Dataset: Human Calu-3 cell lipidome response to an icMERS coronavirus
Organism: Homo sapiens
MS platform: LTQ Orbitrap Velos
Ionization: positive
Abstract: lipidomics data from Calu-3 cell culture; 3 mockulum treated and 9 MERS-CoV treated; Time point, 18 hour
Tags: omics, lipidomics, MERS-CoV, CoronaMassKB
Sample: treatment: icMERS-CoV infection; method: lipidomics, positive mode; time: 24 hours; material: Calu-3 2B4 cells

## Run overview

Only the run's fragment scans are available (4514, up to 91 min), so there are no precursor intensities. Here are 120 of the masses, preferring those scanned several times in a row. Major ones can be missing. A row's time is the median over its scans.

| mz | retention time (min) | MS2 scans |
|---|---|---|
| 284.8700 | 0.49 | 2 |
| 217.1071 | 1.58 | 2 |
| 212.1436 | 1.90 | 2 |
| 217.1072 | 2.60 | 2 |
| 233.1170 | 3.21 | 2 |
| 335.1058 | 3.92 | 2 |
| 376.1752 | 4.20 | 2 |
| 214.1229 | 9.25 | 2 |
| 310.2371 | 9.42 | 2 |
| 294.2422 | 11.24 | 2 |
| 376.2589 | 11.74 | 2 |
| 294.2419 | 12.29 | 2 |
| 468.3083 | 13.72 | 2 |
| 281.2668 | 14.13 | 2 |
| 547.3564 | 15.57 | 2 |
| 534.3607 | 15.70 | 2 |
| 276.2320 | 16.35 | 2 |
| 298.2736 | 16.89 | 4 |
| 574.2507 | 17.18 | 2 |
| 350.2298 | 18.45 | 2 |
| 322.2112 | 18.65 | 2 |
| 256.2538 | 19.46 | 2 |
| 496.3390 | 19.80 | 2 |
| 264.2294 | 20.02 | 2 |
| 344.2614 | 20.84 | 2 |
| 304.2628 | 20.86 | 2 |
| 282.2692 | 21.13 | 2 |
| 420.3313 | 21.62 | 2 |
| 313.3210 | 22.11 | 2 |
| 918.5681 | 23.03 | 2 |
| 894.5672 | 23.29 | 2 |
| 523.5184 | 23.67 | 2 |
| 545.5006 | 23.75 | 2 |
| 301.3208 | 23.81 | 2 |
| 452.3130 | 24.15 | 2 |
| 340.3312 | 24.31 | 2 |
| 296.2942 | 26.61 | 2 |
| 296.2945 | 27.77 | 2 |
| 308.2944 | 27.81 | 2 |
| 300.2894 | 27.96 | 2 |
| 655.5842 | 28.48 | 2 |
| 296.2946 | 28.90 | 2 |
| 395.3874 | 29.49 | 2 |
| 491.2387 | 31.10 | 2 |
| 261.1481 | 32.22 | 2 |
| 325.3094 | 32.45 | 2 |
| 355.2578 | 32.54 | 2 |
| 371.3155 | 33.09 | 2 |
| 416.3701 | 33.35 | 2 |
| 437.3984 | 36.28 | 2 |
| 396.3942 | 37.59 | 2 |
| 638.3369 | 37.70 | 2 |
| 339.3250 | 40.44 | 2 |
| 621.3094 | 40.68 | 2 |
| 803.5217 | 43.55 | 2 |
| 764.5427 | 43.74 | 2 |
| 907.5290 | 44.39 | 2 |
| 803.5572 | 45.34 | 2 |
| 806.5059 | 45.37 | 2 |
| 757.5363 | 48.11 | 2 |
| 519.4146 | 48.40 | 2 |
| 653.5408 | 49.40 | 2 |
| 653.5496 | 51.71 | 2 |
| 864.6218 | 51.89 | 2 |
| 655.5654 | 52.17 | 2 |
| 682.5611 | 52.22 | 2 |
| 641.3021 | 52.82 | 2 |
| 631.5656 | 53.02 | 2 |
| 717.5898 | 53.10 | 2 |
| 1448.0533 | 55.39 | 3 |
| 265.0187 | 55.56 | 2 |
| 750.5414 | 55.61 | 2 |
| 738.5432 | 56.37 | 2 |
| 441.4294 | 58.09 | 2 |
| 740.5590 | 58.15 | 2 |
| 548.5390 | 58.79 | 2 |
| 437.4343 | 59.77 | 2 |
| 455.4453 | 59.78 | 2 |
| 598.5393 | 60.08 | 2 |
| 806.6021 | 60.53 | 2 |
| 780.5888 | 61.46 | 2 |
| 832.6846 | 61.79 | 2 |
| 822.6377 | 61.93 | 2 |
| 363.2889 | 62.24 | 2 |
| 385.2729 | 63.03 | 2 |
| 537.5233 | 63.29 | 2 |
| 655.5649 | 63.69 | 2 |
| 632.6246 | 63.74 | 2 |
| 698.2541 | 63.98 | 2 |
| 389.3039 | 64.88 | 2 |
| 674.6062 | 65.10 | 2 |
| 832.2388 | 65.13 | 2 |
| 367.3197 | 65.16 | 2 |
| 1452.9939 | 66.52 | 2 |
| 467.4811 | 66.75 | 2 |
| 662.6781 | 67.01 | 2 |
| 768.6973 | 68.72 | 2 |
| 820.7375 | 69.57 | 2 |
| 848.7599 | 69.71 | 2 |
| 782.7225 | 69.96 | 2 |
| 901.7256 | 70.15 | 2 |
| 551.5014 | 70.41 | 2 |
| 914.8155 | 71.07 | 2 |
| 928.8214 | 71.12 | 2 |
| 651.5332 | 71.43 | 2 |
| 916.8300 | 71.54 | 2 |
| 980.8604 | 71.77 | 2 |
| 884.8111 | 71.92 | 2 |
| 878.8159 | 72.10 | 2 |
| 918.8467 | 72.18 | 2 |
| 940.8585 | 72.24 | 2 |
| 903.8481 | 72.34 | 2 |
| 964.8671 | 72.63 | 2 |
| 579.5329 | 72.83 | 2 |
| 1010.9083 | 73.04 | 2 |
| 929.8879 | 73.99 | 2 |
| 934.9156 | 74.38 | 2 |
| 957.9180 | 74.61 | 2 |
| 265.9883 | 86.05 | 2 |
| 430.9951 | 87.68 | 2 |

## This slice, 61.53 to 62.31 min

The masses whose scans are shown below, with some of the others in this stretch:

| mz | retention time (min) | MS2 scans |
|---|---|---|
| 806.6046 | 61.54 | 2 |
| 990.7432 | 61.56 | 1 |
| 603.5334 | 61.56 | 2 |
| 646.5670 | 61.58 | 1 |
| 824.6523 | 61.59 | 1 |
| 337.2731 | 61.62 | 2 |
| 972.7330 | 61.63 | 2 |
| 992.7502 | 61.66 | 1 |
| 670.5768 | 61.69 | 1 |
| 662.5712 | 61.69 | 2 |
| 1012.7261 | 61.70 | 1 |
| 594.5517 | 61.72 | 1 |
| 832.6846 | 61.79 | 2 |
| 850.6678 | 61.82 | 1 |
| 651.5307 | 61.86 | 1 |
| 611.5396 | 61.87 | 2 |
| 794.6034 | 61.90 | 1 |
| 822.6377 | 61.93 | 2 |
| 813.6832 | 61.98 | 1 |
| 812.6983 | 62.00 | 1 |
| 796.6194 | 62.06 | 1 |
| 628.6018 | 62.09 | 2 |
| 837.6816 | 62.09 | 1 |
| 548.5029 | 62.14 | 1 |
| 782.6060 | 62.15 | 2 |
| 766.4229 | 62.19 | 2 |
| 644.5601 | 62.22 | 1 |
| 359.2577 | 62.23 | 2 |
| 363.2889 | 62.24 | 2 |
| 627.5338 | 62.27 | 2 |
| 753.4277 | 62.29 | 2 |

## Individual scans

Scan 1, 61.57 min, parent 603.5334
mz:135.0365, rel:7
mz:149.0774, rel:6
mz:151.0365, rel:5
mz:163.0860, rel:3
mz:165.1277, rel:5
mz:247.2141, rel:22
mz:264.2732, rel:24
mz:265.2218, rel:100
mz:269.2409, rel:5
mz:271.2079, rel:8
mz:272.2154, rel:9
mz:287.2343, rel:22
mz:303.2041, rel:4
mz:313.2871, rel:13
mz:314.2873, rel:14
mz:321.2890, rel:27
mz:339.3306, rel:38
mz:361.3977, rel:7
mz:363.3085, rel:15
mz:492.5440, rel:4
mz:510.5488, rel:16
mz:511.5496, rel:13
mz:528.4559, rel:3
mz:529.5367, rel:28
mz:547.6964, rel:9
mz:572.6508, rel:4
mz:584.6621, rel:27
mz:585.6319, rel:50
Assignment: Ion formula probably C39H71O4+.

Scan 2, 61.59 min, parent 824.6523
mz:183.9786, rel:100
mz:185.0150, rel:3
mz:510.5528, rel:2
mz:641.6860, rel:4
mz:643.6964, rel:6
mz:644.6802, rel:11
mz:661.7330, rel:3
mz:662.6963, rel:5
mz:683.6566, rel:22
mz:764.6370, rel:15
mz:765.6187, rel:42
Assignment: Likely the lipid PC O-40:4 (C48H90NO7P, [M+H]+). This scan alone may not settle the call.

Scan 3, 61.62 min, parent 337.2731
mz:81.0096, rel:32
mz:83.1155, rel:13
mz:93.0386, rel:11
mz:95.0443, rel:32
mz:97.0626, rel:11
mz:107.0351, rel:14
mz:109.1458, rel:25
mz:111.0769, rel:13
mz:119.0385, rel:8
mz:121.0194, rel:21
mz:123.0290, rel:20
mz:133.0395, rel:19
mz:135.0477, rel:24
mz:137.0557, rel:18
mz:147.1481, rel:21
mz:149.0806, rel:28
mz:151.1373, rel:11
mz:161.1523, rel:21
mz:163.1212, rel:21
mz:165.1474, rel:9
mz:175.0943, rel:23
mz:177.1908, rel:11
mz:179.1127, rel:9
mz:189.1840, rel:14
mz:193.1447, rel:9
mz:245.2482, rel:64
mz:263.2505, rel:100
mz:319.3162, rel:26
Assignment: The ion is C21H37O3+. This scan alone may not settle the call.

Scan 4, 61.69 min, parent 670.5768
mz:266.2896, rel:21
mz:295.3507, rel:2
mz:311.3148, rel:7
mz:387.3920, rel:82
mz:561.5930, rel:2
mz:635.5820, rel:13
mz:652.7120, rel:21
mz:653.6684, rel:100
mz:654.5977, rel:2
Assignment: The ion is C43H76NO4+. This ion alone may not settle the call. Some main peaks are unassigned, so the spectrum may be mixed.

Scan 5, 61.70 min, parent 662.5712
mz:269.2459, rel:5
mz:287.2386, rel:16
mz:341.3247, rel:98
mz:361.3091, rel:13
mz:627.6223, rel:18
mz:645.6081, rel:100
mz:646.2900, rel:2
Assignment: Ion formula probably C41H76NO5+. This scan alone may not settle the call. Some main peaks are unassigned, so the spectrum may be mixed.

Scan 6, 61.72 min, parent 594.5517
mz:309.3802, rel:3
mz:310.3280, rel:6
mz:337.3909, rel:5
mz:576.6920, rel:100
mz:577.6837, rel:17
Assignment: Likely inorganic or metal-containing ion.

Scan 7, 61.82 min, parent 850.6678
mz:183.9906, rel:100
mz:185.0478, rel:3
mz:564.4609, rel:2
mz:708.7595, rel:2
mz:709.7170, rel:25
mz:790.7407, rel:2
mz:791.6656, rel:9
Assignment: Ion formula probably C50H93NO7P+. This scan alone may not settle the call.

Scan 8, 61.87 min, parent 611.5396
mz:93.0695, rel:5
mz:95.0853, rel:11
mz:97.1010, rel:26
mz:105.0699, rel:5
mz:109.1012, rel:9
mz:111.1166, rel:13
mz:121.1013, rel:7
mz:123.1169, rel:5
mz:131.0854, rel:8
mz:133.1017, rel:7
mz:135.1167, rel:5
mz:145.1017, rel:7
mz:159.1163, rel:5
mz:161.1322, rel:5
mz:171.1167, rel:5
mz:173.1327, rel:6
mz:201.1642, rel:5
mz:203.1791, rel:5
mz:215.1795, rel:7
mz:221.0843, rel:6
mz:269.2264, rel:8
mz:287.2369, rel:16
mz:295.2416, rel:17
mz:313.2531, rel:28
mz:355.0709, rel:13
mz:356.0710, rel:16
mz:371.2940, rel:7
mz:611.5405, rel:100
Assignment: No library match. No confident formula. Low-mass fragments fit 131.0854 C10H11+, 111.1166 C8H15+, 109.1012 C8H13+, 97.1010 C7H13+, 95.0853 C7H11+.

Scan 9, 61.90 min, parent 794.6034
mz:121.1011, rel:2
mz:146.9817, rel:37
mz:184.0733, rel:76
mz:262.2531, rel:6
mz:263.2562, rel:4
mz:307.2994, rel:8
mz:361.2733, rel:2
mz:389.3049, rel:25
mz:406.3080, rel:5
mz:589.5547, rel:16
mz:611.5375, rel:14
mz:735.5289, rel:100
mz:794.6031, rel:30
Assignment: A weak lead: PC O-36:2, C44H86NO7P, [M+Na]+.

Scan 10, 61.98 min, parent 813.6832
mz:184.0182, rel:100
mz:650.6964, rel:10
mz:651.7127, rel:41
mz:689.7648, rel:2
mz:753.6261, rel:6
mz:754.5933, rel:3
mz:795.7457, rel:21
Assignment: Ion formula probably C47H94N2O6P+. This scan alone may not settle the call.

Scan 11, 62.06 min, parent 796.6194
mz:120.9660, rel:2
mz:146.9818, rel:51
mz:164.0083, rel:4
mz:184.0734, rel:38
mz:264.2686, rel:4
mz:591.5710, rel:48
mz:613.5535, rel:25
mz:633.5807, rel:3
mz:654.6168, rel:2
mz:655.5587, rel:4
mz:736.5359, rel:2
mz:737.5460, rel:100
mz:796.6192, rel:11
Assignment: Assigned ions: 737.5460 C41H79NaO7P+, 146.9818 C2H5NaO4P+. Ion formula probably C44H88NNaO7P+.

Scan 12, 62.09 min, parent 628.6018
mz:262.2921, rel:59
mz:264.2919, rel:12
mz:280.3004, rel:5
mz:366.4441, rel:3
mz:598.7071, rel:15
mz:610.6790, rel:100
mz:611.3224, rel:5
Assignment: The ion is C42H78NO2+. This scan alone may not settle the call. Some main peaks are unassigned, so the spectrum may be mixed.

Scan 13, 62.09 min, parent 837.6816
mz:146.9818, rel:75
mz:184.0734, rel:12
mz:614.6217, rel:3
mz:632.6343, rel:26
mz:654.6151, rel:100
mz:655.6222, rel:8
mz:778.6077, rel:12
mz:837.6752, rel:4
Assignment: Assigned product ions: 778.6077 C44H86NNaO6P+, 146.9818 C2H5NaO4P+. Likely the lipid SM 42:1;O2 (C47H95N2O6P, [M+Na]+).

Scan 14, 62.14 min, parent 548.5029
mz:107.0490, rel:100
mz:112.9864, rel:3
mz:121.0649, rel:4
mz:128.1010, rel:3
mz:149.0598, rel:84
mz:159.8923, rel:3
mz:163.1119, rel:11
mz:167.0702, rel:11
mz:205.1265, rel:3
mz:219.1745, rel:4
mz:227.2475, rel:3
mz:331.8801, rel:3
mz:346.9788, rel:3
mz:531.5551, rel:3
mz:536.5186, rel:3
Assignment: Likely Irganox 1076, CCCCCCCCCCCCCCCCCCOC(=O)CCc1cc(C(C)(C)C)c(O)c(C(C)(C)C)c1 or a close isomer (C35H62O3, [M+NH4]+).

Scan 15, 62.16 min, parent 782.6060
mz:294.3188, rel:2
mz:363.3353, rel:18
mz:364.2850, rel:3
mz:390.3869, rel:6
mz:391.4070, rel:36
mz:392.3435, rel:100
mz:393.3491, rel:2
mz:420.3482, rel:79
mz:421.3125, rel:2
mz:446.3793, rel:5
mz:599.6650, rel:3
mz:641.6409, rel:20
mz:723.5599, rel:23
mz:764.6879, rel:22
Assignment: The ion is C45H85NO7P+. This scan alone may not settle the call.

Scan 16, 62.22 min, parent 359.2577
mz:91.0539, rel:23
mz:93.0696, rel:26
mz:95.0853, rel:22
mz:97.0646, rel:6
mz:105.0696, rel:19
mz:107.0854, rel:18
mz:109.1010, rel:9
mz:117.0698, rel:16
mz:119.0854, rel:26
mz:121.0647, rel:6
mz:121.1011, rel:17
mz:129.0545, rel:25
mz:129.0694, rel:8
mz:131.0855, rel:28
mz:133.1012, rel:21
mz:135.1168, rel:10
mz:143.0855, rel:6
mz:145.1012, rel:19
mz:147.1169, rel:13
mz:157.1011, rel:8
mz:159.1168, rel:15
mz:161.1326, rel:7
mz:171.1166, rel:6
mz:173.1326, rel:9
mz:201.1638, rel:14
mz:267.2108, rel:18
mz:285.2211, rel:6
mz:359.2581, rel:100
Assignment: Assigned ions: 131.0855 C10H11+, 119.0854 C9H11+, 93.0696 C7H9+. The ion is C23H35O3+.

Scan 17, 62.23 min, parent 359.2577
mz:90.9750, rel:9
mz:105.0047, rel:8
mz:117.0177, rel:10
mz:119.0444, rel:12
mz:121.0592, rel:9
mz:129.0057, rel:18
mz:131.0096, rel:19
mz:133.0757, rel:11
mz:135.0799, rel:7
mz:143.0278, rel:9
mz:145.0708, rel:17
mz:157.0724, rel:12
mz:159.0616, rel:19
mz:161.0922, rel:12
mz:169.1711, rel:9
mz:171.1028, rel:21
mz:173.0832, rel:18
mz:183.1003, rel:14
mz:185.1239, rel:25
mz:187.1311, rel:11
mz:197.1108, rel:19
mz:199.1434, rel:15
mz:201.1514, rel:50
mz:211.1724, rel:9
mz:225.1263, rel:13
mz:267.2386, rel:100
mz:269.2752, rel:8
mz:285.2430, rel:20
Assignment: Ion formula probably C23H35O3+. Some main peaks are unassigned, so the spectrum may be mixed.

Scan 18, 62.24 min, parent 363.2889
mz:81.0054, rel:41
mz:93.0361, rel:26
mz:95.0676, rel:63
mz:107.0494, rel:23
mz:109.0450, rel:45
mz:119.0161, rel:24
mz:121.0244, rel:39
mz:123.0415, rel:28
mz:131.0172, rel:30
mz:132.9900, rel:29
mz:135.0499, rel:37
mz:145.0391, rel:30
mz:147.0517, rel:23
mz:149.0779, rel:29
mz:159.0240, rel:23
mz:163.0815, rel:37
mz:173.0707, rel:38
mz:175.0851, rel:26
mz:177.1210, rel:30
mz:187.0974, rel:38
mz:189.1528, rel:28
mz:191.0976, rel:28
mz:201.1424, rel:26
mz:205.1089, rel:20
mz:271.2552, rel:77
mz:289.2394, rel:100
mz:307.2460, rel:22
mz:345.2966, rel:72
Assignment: The ion is C23H39O3+. This scan alone may not settle the call.

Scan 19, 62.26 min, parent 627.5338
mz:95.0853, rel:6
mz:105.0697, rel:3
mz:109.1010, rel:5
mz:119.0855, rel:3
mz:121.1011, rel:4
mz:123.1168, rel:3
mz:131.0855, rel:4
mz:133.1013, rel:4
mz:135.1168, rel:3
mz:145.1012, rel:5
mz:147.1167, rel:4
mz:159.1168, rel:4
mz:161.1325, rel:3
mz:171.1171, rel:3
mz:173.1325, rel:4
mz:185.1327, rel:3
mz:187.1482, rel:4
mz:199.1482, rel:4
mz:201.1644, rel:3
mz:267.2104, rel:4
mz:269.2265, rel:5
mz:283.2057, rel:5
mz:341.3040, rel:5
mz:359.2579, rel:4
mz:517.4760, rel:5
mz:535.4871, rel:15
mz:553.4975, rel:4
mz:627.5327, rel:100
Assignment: Peaks explained: 535.4871 C38H63O+, 517.4760 C38H61+, 269.2265 C20H29+, 95.0853 C7H11+. Ion formula probably C41H71O4+.

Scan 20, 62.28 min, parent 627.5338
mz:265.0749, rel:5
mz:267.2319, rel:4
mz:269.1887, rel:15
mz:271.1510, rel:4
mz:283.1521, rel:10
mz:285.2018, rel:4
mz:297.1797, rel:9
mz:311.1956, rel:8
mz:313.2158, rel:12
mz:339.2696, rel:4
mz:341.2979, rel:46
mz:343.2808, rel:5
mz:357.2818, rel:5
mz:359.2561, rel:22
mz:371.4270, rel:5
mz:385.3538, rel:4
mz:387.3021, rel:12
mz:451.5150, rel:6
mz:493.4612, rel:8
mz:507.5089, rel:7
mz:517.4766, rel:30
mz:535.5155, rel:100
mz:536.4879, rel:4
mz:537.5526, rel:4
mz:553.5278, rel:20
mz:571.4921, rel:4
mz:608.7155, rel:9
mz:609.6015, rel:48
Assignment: Ion formula probably C41H71O4+.

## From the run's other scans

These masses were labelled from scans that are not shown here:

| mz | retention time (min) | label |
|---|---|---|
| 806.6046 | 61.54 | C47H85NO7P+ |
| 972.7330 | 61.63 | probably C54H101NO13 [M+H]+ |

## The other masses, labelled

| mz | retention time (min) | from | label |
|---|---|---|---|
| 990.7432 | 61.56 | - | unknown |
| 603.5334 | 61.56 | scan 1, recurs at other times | tentatively C39H71O4+ (perhaps background, or a peak's tail) |
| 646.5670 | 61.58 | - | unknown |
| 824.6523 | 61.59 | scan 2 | likely PC O-40:4, C48H90NO7P [M+H]+ |
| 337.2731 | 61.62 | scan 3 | probably C21H37O3+ |
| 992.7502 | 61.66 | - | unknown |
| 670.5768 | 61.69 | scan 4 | probably C43H76NO4+ (the spectrum may be mixed) |
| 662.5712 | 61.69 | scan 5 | tentatively C41H76NO5+ (the spectrum may be mixed) |
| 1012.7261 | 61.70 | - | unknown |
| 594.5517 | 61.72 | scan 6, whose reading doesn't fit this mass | unknown |
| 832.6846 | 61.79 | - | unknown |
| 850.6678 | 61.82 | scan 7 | tentatively C50H93NO7P+ |
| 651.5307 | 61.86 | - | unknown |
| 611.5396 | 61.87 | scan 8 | unknown |
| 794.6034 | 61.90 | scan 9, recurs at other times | tentatively PC O-36:2, C44H86NO7P [M+Na]+ (perhaps background, or a peak's tail) |
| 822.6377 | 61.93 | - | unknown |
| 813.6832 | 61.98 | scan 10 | tentatively C47H94N2O6P+ |
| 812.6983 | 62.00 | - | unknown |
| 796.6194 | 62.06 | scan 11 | tentatively C44H88NNaO7P+ |
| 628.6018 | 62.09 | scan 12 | probably C42H78NO2+ (the spectrum may be mixed) |
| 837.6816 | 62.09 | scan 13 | likely SM 42:1;O2, C47H95N2O6P [M+Na]+ |
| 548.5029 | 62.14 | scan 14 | likely Irganox 1076 or an isomer, C35H62O3 [M+NH4]+, usually a lab contaminant |
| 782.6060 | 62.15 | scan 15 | probably C45H85NO7P+ |
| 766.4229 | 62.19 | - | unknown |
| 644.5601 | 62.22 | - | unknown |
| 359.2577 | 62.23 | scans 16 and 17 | C23H35O3+ |
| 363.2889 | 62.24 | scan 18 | probably C23H39O3+ |
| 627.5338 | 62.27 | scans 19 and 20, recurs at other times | tentatively C41H71O4+ (perhaps background, or a peak's tail) |
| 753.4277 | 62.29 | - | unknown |